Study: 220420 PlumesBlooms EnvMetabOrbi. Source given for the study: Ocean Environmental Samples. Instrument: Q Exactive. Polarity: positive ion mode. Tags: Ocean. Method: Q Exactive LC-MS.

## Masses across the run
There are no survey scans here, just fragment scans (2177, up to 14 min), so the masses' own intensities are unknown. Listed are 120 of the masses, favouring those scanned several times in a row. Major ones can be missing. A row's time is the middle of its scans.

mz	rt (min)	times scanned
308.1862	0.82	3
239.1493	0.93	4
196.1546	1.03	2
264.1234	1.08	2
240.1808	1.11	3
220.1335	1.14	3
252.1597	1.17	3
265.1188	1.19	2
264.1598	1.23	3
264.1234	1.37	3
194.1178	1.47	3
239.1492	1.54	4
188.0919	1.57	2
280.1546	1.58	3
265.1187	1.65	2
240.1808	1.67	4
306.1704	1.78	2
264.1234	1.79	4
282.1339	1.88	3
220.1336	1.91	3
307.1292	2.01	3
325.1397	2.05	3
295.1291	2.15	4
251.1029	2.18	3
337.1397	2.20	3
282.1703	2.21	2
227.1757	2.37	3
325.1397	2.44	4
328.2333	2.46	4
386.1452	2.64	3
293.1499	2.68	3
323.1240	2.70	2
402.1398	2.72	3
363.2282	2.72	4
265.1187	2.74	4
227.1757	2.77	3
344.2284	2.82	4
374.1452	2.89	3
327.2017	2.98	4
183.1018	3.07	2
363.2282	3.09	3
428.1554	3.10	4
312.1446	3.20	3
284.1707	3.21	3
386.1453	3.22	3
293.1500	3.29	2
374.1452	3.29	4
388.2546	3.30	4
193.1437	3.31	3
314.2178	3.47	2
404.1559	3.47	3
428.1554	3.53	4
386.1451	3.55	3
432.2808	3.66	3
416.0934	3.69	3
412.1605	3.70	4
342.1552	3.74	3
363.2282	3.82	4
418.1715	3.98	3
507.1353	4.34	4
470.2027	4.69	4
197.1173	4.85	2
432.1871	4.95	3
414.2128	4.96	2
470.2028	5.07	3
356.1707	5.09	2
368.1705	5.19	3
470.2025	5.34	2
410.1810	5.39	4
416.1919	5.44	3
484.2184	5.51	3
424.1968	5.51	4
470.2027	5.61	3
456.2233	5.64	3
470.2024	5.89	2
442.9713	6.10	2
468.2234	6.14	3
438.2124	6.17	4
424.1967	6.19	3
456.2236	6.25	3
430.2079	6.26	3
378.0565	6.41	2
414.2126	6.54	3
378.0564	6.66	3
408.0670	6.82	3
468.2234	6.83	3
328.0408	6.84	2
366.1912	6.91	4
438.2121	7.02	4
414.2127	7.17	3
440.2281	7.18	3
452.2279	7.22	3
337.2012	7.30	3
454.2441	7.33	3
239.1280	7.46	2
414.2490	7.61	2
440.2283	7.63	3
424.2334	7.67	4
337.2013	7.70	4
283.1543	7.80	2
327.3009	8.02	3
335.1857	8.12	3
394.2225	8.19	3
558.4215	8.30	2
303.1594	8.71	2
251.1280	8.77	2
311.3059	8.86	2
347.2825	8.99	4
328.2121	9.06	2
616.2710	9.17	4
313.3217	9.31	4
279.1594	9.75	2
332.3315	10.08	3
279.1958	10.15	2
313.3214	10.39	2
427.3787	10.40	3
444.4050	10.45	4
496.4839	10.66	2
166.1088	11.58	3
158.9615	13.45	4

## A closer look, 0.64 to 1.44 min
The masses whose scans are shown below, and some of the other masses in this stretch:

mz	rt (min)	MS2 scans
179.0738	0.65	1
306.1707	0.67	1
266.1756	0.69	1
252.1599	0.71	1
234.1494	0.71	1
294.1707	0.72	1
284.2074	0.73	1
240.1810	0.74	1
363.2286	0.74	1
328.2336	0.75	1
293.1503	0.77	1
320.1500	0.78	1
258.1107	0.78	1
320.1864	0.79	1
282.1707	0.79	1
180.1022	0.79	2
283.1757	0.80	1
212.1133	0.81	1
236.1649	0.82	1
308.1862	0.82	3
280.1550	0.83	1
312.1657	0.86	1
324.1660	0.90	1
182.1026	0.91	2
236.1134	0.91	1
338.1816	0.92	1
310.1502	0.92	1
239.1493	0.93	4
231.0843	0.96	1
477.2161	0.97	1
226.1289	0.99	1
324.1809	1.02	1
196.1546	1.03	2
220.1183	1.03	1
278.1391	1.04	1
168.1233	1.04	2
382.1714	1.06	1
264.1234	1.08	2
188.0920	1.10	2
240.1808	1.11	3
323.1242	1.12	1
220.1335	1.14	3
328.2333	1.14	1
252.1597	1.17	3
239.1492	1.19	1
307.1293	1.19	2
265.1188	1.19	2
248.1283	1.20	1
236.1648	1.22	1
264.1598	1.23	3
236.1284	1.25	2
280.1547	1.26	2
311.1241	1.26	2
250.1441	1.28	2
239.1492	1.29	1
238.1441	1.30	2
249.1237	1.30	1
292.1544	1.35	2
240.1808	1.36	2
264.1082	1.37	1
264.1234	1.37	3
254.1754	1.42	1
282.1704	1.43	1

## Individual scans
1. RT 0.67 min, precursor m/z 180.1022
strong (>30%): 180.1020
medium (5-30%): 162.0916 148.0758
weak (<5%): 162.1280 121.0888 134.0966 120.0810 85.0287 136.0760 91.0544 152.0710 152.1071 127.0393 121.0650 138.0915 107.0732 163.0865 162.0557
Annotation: Ion C10H14NO2+, likely [M+H]+ of C10H13NO2; structure open.
Assigned peaks: m/z 180.1020 precursor; m/z 162.0916 C10H12NO+ (loss of H2O); m/z 152.1071 C9H14NO+ (loss of CO); m/z 152.0710 C8H10NO2+ (loss of C2H4); m/z 148.0758 C9H10NO+ (loss of CH4O); m/z 138.0915 C8H12NO+ (loss of C2H2O); m/z 136.0760 C8H10NO+ (loss of C2H4O); m/z 134.0966 C9H12N+ (loss of CH2O2); m/z 121.0888 C8H11N+•; m/z 121.0650 C8H9O+ (loss of C2H5NO); m/z 120.0810 C8H10N+ (loss of C2H4O2); m/z 91.0544 C7H7+ (loss of C3H7NO2); m/z 85.0287 C4H5O2+ (loss of C6H9N)
Possible structures for C10H13NO2 [M+H]+ (probability): fusaric acid, CCCCc1ccc(C(=O)O)nc1 (0.10); 3-(5-ethyl-2-pyridinyl)propanoic acid, CCc1ccc(CCC(=O)O)nc1 (0.04); other (0.86)

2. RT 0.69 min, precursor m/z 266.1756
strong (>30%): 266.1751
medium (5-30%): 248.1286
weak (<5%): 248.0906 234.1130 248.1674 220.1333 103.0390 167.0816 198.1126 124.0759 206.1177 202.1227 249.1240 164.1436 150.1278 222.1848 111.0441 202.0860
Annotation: Composition C15H24NO3+; not identified further.

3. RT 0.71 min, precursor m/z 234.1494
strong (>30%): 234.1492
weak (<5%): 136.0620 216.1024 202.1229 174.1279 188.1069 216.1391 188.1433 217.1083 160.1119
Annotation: Composition C14H20NO2+; not identified further.
Assigned peaks: m/z 234.1492 precursor; m/z 216.1391 C14H18NO+ (loss of H2O); m/z 202.1229 C13H16NO+ (loss of CH4O); m/z 188.1433 C13H18N+ (loss of CH2O2); m/z 188.1069 C12H14NO+ (loss of C2H6O); m/z 174.1279 C12H16N+ (loss of C2H4O2); m/z 160.1119 C11H14N+ (loss of C3H6O2)

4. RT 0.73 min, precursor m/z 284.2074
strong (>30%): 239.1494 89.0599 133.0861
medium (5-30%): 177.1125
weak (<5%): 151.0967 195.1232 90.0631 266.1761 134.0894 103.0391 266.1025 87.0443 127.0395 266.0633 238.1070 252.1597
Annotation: Tentatively 3,6,9,12,15-Pentaoxaheptadecan-1-ol, CCOCCOCCOCCOCCOCCO (C12H26O6, [M+NH4]+). Class: Organooxygen compounds.
Assigned peaks: m/z 239.1494 C10H23O6+ (loss of C2H7N); m/z 151.0967 C6H15O4+; m/z 133.0861 C6H13O3+; m/z 89.0599 C4H9O2+
Possible structures for C12H26O6 [M+NH4]+ (probability): 3,6,9,12,15-Pentaoxaheptadecan-1-ol, CCOCCOCCOCCOCCOCCO (0.55); other (0.45)

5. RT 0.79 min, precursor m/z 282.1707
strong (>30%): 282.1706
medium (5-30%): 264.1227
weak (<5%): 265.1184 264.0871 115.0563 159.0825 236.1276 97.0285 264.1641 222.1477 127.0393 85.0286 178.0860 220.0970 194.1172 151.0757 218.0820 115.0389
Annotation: Composition C15H24NO4+; not identified further. A better scan would help confirm this.
Assigned peaks: m/z 282.1706 precursor; m/z 236.1276 C13H18NO3+ (loss of C2H6O); m/z 220.0970 C12H14NO3+; m/z 194.1172 C11H16NO2+ (loss of C4H8O2); m/z 178.0860 C10H12NO2+; m/z 151.0757 C9H11O2+; m/z 127.0393 C6H7O3+; m/z 115.0389 C5H7O3+; m/z 97.0285 C5H5O2+; m/z 85.0286 C4H5O2+

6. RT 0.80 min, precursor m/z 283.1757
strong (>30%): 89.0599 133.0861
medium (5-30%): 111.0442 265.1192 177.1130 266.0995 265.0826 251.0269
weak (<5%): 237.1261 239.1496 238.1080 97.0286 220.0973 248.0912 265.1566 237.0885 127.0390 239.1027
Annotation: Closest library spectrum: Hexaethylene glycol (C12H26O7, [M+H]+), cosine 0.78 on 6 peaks; too weak to name it. Tentative formulas, best first: C12H27O7+ 0.65. If right, neutral C12H26O7, [M+H]+. Under C12H27O7+: fragment formulas: 177.1130 C8H17O4+, 133.0861 C6H13O3+, 111.0442 C6H7O2+, 89.0599 C4H9O2+.

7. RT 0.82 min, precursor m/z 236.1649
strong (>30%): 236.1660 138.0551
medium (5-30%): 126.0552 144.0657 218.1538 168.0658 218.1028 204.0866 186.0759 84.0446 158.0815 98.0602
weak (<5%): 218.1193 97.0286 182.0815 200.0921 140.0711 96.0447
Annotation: Ion C14H22NO2+, likely [M+H]+ of C14H21NO2; structure open.
Assigned peaks: m/z 236.1660 precursor; m/z 218.1538 C14H20NO+ (loss of H2O); m/z 140.0711 C7H10NO2+ (loss of C7H12); m/z 138.0551 C7H8NO2+ (loss of C7H14); m/z 126.0552 C6H8NO2+; m/z 98.0602 C5H8NO+; m/z 97.0286 C5H5O2+; m/z 96.0447 C5H6NO+; m/z 84.0446 C4H6NO+

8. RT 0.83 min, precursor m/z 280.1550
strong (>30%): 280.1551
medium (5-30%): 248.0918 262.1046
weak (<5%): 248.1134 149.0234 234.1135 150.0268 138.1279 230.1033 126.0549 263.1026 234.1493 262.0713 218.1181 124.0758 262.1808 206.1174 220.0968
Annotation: Best ion formula, uncertain: C15H22NO4+. A better scan would help confirm this.
Assigned peaks: m/z 280.1551 precursor; m/z 234.1493 C14H20NO2+ (loss of CH2O2); m/z 234.1135 C13H16NO3+ (loss of C2H6O); m/z 220.0968 C12H14NO3+ (loss of C3H8O); m/z 218.1181 C13H16NO2+ (loss of C2H6O2); m/z 206.1174 C12H16NO2+ (loss of C3H6O2); m/z 149.0234 C8H5O3+; m/z 138.1279 C9H16N+; m/z 126.0549 C6H8NO2+; m/z 124.0758 C7H10NO+

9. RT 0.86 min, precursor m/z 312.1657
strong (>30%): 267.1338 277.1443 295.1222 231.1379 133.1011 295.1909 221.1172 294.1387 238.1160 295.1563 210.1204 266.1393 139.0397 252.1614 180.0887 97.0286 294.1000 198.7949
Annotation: Best ion formula, uncertain: C12H26NO8+. Another ion of the same compound would help confirm this.

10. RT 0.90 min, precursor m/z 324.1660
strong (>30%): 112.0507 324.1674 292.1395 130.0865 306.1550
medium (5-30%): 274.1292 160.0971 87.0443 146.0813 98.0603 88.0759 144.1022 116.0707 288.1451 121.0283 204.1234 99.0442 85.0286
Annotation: Ion C13H26NO8+, likely [M+H]+ of C13H25NO8; structure open. A better scan would help confirm this.
Assigned peaks: m/z 324.1674 precursor; m/z 306.1550 C13H24NO7+ (loss of H2O); m/z 292.1395 C12H22NO7+ (loss of CH4O); m/z 288.1451 C13H22NO6+ (loss of 2 H2O); m/z 274.1292 C12H20NO6+; m/z 204.1234 C9H18NO4+; m/z 160.0971 C7H14NO3+; m/z 146.0813 C6H12NO3+; m/z 144.1022 C7H14NO2+; m/z 130.0865 C6H12NO2+; m/z 121.0283 C7H5O2+; m/z 116.0707 C5H10NO2+; m/z 99.0442 C5H7O2+; m/z 98.0603 C5H8NO+; m/z 88.0759 C4H10NO+; m/z 87.0443 C4H7O2+; m/z 85.0286 C4H5O2+

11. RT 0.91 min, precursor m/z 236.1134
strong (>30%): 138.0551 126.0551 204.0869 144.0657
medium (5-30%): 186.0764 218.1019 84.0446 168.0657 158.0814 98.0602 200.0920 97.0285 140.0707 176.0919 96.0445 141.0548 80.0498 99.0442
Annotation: Likely Methyl 2-acetamido-2-deoxy-glucopyranoside, COC1OC(CO)C(O)C(O)C1NC(C)=O or a close isomer (C9H17NO6, [M+H]+). Class: Organooxygen compounds.
Assigned peaks: m/z 218.1019 C9H16NO5+ (loss of H2O); m/z 204.0869 C8H14NO5+ (loss of CH4O); m/z 200.0920 C9H14NO4+ (loss of 2 H2O); m/z 186.0764 C8H12NO4+; m/z 176.0919 C7H14NO4+ (loss of C2H4O2); m/z 168.0657 C8H10NO3+; m/z 158.0814 C7H12NO3+ (loss of C2H6O3); m/z 144.0657 C6H10NO3+ (loss of C3H8O3); m/z 141.0548 C7H9O3+; m/z 140.0707 C7H10NO2+; m/z 138.0551 C7H8NO2+; m/z 126.0551 C6H8NO2+; m/z 99.0442 C5H7O2+; m/z 98.0602 C5H8NO+; m/z 97.0285 C5H5O2+; m/z 96.0445 C5H6NO+; m/z 84.0446 C4H6NO+; m/z 80.0498 C5H6N+

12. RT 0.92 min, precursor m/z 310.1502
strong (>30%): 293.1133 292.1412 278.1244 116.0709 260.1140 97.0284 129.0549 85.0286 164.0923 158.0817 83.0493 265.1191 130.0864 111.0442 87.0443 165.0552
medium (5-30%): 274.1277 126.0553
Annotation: Ion C12H24NO8+, likely [M+H]+ of C12H23NO8; structure open.
Assigned peaks: m/z 278.1244 C11H20NO7+ (loss of CH4O); m/z 260.1140 C11H18NO6+; m/z 165.0552 C9H9O3+; m/z 164.0923 C6H14NO4+; m/z 158.0817 C7H12NO3+; m/z 130.0864 C6H12NO2+; m/z 129.0549 C6H9O3+; m/z 126.0553 C6H8NO2+; m/z 116.0709 C5H10NO2+; m/z 111.0442 C6H7O2+; m/z 97.0284 C5H5O2+; m/z 87.0443 C4H7O2+; m/z 85.0286 C4H5O2+; m/z 83.0493 C5H7O+

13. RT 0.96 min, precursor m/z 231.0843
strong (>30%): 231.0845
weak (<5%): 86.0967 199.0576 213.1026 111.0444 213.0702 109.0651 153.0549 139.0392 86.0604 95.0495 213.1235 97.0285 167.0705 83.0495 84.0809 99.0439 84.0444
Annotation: Losses from the precursor: CH4O to 199.0576. Small ions: 99.0439 C5H7O2+, 95.0495 C6H7O+, 86.0604 C4H8NO+, 84.0809 C5H10N+, 84.0444 C4H6NO+.

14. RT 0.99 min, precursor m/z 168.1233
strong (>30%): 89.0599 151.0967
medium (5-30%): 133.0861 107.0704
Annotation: Likely Triethylene glycol, OCCOCCOCCO (C6H14O4, [M+NH4]+). Class: Organooxygen compounds.
Assigned peaks: m/z 151.0967 C6H15O4+ (loss of NH3); m/z 133.0861 C6H13O3+ (loss of H2O + NH3); m/z 107.0704 C4H11O3+ (piece *OCCOCCO); m/z 89.0599 C4H9O2+ (piece *CCOCCO)
Possible structures for C6H14O4 [M+NH4]+ (probability): Triethylene glycol, OCCOCCOCCO (0.81); other (0.19)

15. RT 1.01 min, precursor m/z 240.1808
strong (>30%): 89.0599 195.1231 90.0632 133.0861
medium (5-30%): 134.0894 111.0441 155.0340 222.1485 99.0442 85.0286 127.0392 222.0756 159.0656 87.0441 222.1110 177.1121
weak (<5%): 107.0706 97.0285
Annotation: Tentatively 3,6,9,12-Tetraoxatetradecan-1-ol, CCOCCOCCOCCOCCO (C10H22O5, [M+NH4]+). Class: Organooxygen compounds.
Assigned peaks: m/z 195.1231 C8H19O5+ (loss of C2H7N); m/z 177.1121 C8H17O4+; m/z 111.0441 C6H7O2+; m/z 107.0706 C4H11O3+; m/z 99.0442 C5H7O2+; m/z 97.0285 C5H5O2+; m/z 89.0599 C4H9O2+; m/z 87.0441 C4H7O2+; m/z 85.0286 C4H5O2+
Possible structures for C10H22O5 [M+NH4]+ (probability): 3,6,9,12-Tetraoxatetradecan-1-ol, CCOCCOCCOCCOCCO (0.61); other (0.39)

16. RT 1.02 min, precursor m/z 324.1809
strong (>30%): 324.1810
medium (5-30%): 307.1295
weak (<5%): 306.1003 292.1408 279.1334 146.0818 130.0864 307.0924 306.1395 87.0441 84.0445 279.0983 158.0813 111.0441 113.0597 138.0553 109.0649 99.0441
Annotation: Best ion formula, uncertain: C17H26NO5+. Another ion of the same compound would help confirm this.
Assigned peaks: m/z 324.1810 precursor; m/z 158.0813 C7H12NO3+; m/z 146.0818 C6H12NO3+; m/z 138.0553 C7H8NO2+; m/z 130.0864 C6H12NO2+; m/z 113.0597 C6H9O2+; m/z 111.0441 C6H7O2+; m/z 109.0649 C7H9O+; m/z 99.0441 C5H7O2+; m/z 87.0441 C4H7O2+; m/z 84.0445 C4H6NO+

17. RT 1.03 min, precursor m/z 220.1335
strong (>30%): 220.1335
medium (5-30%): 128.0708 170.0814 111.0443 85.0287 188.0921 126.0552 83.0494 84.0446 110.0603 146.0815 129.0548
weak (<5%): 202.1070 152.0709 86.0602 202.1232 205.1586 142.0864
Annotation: Ion C13H18NO2+, likely [M+H]+ of C13H17NO2; structure open.
Assigned peaks: m/z 220.1335 precursor; m/z 202.1232 C13H16NO+ (loss of H2O); m/z 152.0709 C8H10NO2+ (loss of C5H8); m/z 142.0864 C7H12NO2+ (loss of C6H6); m/z 128.0708 C6H10NO2+ (loss of C7H8); m/z 126.0552 C6H8NO2+ (loss of C7H10); m/z 111.0443 C6H7O2+; m/z 110.0603 C6H8NO+; m/z 86.0602 C4H8NO+; m/z 85.0287 C4H5O2+; m/z 84.0446 C4H6NO+; m/z 83.0494 C5H7O+

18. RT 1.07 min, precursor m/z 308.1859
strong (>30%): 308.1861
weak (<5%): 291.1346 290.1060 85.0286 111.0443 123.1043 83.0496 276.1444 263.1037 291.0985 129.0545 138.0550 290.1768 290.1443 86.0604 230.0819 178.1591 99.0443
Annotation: Composition C17H26NO4+; not identified further. A better scan would help confirm this.
Assigned peaks: m/z 308.1861 precursor; m/z 178.1591 C12H20N+; m/z 138.0550 C7H8NO2+; m/z 129.0545 C6H9O3+; m/z 111.0443 C6H7O2+; m/z 99.0443 C5H7O2+; m/z 86.0604 C4H8NO+; m/z 85.0286 C4H5O2+; m/z 83.0496 C5H7O+

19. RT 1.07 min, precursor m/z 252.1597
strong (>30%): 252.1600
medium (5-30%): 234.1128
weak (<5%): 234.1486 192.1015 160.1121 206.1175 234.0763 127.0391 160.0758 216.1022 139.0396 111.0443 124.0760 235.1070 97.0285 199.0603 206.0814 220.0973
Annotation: Best ion formula, uncertain: C14H22NO3+. A better scan would help confirm this.

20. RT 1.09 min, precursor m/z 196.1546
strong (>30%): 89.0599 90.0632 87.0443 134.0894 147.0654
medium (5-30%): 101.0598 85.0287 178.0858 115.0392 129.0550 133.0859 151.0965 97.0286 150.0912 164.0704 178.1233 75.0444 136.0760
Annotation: Best ion formula, uncertain: C8H22NO4+. A better scan would help confirm this.

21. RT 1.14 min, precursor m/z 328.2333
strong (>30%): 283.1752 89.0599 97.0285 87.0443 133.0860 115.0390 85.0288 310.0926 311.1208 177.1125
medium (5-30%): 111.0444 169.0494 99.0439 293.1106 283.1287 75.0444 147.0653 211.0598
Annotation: Tentatively CCOCCOCCOCCOCCOCCOCCO (C14H30O7, [M+NH4]+). Class: Organooxygen compounds. A better scan would help confirm this.
Assigned peaks: m/z 283.1752 C12H27O7+ (loss of C2H7N); m/z 177.1125 C8H17O4+; m/z 147.0653 C6H11O4+; m/z 133.0860 C6H13O3+; m/z 115.0390 C5H7O3+; m/z 111.0444 C6H7O2+; m/z 99.0439 C5H7O2+; m/z 97.0285 C5H5O2+; m/z 89.0599 C4H9O2+; m/z 87.0443 C4H7O2+; m/z 85.0288 C4H5O2+; m/z 75.0444 C3H7O2+
Possible structures for C14H30O7 [M+NH4]+ (probability): CCOCCOCCOCCOCCOCCOCCO (0.57); other (0.43)

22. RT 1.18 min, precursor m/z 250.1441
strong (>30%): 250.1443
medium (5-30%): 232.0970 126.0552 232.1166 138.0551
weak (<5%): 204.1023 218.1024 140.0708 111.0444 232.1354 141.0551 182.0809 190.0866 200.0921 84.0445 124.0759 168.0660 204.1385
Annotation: Composition C14H20NO3+; not identified further.
Assigned peaks: m/z 250.1443 precursor; m/z 204.1385 C13H18NO+ (loss of CH2O2); m/z 204.1023 C12H14NO2+ (loss of C2H6O); m/z 190.0866 C11H12NO2+ (loss of C3H8O); m/z 182.0809 C9H12NO3+ (loss of C5H8); m/z 168.0660 C8H10NO3+ (loss of C6H10); m/z 141.0551 C7H9O3+; m/z 140.0708 C7H10NO2+; m/z 138.0551 C7H8NO2+; m/z 126.0552 C6H8NO2+; m/z 124.0759 C7H10NO+; m/z 111.0444 C6H7O2+; m/z 84.0445 C4H6NO+

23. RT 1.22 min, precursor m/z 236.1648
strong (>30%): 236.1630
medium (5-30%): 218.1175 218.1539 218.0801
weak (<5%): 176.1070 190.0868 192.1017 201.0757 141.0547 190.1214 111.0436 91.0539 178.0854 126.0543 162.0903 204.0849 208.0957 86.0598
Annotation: Losses from the precursor: H2O to 218.1539. Small ions: 86.0598 C4H8NO+.

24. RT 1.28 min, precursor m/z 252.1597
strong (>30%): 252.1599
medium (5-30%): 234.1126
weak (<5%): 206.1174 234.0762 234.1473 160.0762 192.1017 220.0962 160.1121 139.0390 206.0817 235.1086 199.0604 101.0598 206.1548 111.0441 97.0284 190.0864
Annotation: Best ion formula, uncertain: C14H22NO3+.

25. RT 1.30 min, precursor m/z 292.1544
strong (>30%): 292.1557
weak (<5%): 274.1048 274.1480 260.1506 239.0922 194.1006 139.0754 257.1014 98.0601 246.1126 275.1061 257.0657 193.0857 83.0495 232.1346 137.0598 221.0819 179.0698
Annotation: Best ion formula, uncertain: C16H22NO4+.
Assigned peaks: m/z 292.1557 precursor; m/z 246.1126 C14H16NO3+ (loss of C2H6O); m/z 221.0819 C12H13O4+ (loss of C4H9N); m/z 193.0857 C11H13O3+ (loss of C5H9NO); m/z 179.0698 C10H11O3+; m/z 139.0754 C8H11O2+; m/z 137.0598 C8H9O2+; m/z 98.0601 C5H8NO+; m/z 83.0495 C5H7O+

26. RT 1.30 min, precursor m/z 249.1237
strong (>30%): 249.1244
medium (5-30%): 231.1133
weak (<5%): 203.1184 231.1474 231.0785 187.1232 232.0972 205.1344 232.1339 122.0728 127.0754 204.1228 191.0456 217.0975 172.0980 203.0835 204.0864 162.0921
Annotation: Best ion formula, uncertain: C13H17N2O3+.
Assigned peaks: m/z 249.1244 precursor; m/z 232.0972 C13H14NO3+ (loss of NH3); m/z 231.1133 C13H15N2O2+ (loss of H2O); m/z 217.0975 C12H13N2O2+ (loss of CH4O); m/z 205.1344 C12H17N2O+ (loss of CO2); m/z 203.1184 C12H15N2O+ (loss of CH2O2); m/z 191.0456 C9H7N2O3+ (loss of C4H10); m/z 187.1232 C12H15N2+ (loss of CH2O3); m/z 172.0980 C8H14NO3+ (loss of C5H3N); m/z 162.0921 C10H12NO+ (loss of C3H5NO2); m/z 127.0754 C7H11O2+

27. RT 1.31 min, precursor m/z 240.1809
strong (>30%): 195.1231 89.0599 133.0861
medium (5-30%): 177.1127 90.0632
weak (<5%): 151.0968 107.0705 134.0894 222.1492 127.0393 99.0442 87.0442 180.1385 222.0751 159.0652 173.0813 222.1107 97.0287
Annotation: Likely 3,6,9,12-Tetraoxatetradecan-1-ol, CCOCCOCCOCCOCCO (C10H22O5, [M+NH4]+). Class: Organooxygen compounds.
Assigned peaks: m/z 195.1231 C8H19O5+ (loss of C2H7N); m/z 177.1127 C8H17O4+; m/z 151.0968 C6H15O4+ (piece *OCCOCCOCCO); m/z 107.0705 C4H11O3+ (piece *OCCOCCO); m/z 89.0599 C4H9O2+
Possible structures for C10H22O5 [M+NH4]+ (probability): 3,6,9,12-Tetraoxatetradecan-1-ol, CCOCCOCCOCCOCCO (0.72); other (0.28)

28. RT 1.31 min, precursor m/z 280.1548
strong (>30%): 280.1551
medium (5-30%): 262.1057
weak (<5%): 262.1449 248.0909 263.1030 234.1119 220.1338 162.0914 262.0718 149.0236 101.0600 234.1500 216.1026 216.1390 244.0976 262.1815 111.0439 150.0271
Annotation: Best ion formula, uncertain: C15H22NO4+.
Assigned peaks: m/z 280.1551 precursor; m/z 262.1449 C15H20NO3+ (loss of H2O); m/z 234.1500 C14H20NO2+ (loss of CH2O2); m/z 234.1119 C13H16NO3+ (loss of C2H6O); m/z 220.1338 C13H18NO2+ (loss of C2H4O2); m/z 216.1390 C14H18NO+ (loss of CH2O2 + H2O); m/z 216.1026 C13H14NO2+; m/z 162.0914 C10H12NO+; m/z 149.0236 C8H5O3+; m/z 111.0439 C6H7O2+; m/z 101.0600 C5H9O2+

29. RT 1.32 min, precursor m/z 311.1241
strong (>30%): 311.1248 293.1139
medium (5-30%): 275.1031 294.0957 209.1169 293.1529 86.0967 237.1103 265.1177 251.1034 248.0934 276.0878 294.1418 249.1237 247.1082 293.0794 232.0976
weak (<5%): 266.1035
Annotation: Ion C14H19N2O6+, likely [M+H]+ of C14H18N2O6; structure open.
Assigned peaks: m/z 311.1248 precursor; m/z 293.1139 C14H17N2O5+ (loss of H2O); m/z 276.0878 C14H14NO5+ (loss of H2O + NH3); m/z 275.1031 C14H15N2O4+ (loss of 2 H2O); m/z 266.1035 C13H16NO5+ (loss of CH3NO); m/z 265.1177 C13H17N2O4+ (loss of CH2O2); m/z 251.1034 C12H15N2O4+ (loss of C2H4O2); m/z 249.1237 C13H17N2O3+ (loss of CH2O3); m/z 247.1082 C13H15N2O3+ (loss of CH2O2 + H2O); m/z 232.0976 C13H14NO3+ (loss of CH5NO3); m/z 209.1169 C12H17O3+; m/z 86.0967 C5H12N+

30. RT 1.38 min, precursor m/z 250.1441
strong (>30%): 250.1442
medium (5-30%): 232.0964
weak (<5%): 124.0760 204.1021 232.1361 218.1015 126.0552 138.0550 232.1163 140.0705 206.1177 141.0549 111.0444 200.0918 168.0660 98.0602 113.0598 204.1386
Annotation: Composition C14H20NO3+; not identified further.
Assigned peaks: m/z 250.1442 precursor; m/z 206.1177 C12H16NO2+ (loss of C2H4O); m/z 204.1386 C13H18NO+ (loss of CH2O2); m/z 204.1021 C12H14NO2+ (loss of C2H6O); m/z 168.0660 C8H10NO3+ (loss of C6H10); m/z 141.0549 C7H9O3+; m/z 140.0705 C7H10NO2+; m/z 138.0550 C7H8NO2+; m/z 126.0552 C6H8NO2+; m/z 124.0760 C7H10NO+; m/z 113.0598 C6H9O2+; m/z 111.0444 C6H7O2+; m/z 98.0602 C5H8NO+

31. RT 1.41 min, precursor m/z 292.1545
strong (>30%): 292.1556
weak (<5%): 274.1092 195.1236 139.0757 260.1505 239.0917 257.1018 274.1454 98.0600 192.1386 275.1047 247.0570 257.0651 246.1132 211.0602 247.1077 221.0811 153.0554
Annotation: Composition C16H22NO4+; not identified further. A better scan would help confirm this.
Assigned peaks: m/z 292.1556 precursor; m/z 246.1132 C14H16NO3+ (loss of C2H6O); m/z 221.0811 C12H13O4+ (loss of C4H9N); m/z 192.1386 C12H18NO+; m/z 153.0554 C8H9O3+; m/z 139.0757 C8H11O2+; m/z 98.0600 C5H8NO+

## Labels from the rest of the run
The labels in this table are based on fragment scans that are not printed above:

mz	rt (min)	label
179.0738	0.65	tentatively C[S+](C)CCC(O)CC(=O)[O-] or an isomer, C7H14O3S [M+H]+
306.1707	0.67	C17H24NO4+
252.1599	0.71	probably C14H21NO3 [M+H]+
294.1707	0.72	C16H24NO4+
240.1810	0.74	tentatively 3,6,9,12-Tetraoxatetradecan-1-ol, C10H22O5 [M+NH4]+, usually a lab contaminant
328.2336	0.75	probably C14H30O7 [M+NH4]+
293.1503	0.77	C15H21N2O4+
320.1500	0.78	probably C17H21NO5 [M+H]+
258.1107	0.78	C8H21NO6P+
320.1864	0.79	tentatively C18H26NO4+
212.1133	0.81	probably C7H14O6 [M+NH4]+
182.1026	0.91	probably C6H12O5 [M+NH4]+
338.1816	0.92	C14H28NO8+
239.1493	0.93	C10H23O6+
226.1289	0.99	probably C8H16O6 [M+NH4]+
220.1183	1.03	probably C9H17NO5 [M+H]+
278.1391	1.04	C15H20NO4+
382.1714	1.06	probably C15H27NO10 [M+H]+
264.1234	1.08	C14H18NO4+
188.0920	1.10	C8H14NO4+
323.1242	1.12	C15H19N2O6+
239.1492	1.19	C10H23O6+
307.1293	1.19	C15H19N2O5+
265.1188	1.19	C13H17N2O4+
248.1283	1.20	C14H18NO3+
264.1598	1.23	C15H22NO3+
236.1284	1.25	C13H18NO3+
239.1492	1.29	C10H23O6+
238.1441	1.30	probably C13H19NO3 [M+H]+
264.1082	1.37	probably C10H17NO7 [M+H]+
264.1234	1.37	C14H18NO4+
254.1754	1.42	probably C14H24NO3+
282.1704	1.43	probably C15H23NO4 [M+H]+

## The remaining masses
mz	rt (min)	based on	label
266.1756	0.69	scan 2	probably C15H24NO3+
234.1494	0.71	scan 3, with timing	probably [M+H-H2O]+ of the molecule that gives 252.1599 (C14H21NO3)
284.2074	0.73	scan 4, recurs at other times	tentatively 3,6,9,12,15-Pentaoxaheptadecan-1-ol, C12H26O6 [M+NH4]+, usually a lab contaminant (perhaps background, or a peak's tail)
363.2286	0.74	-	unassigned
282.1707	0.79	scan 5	probably C15H24NO4+
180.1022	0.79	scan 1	probably C10H13NO2 [M+H]+
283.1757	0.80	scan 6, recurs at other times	unassigned (perhaps background, or a peak's tail)
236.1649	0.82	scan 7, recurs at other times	probably C14H21NO2 [M+H]+ (perhaps background, or a peak's tail)
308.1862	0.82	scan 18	probably C17H26NO4+
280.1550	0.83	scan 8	tentatively C15H22NO4+
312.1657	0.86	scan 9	tentatively C12H26NO8+
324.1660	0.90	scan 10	probably C13H25NO8 [M+H]+
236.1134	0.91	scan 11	likely Methyl 2-acetamido-2-deoxy-glucopyranoside or an isomer, C9H17NO6 [M+H]+
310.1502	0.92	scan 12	probably C12H23NO8 [M+H]+
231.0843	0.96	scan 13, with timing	probably [M+Na]+ of the molecule that gives 226.1289 (C8H16O6)
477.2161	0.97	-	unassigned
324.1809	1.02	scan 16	tentatively C17H26NO5+
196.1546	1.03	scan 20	tentatively C8H22NO4+
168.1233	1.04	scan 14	likely Triethylene glycol, C6H14O4 [M+NH4]+, usually a lab contaminant
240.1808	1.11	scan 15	tentatively 3,6,9,12-Tetraoxatetradecan-1-ol, C10H22O5 [M+NH4]+, usually a lab contaminant
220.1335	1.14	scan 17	probably C13H17NO2 [M+H]+
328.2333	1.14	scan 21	tentatively CCOCCOCCOCCOCCOCCOCCO, C14H30O7 [M+NH4]+, usually a lab contaminant
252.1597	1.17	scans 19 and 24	tentatively C14H22NO3+
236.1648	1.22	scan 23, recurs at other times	unassigned (perhaps background, or a peak's tail)
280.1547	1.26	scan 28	tentatively C15H22NO4+
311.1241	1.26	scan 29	probably C14H18N2O6 [M+H]+
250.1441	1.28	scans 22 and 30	C14H20NO3+
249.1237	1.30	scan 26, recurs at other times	tentatively C13H17N2O3+ (perhaps background, or a peak's tail)
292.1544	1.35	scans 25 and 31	tentatively C16H22NO4+
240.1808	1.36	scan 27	likely 3,6,9,12-Tetraoxatetradecan-1-ol, C10H22O5 [M+NH4]+, usually a lab contaminant

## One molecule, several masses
- At 0.71 min, 2 masses probably come from one molecule, C14H21NO3: 252.1599 [M+H]+ and 234.1494 [M+H-H2O]+.
- At 0.99 min, 2 masses probably come from one molecule, C8H16O6: 226.1289 [M+NH4]+ and 231.0843 [M+Na]+.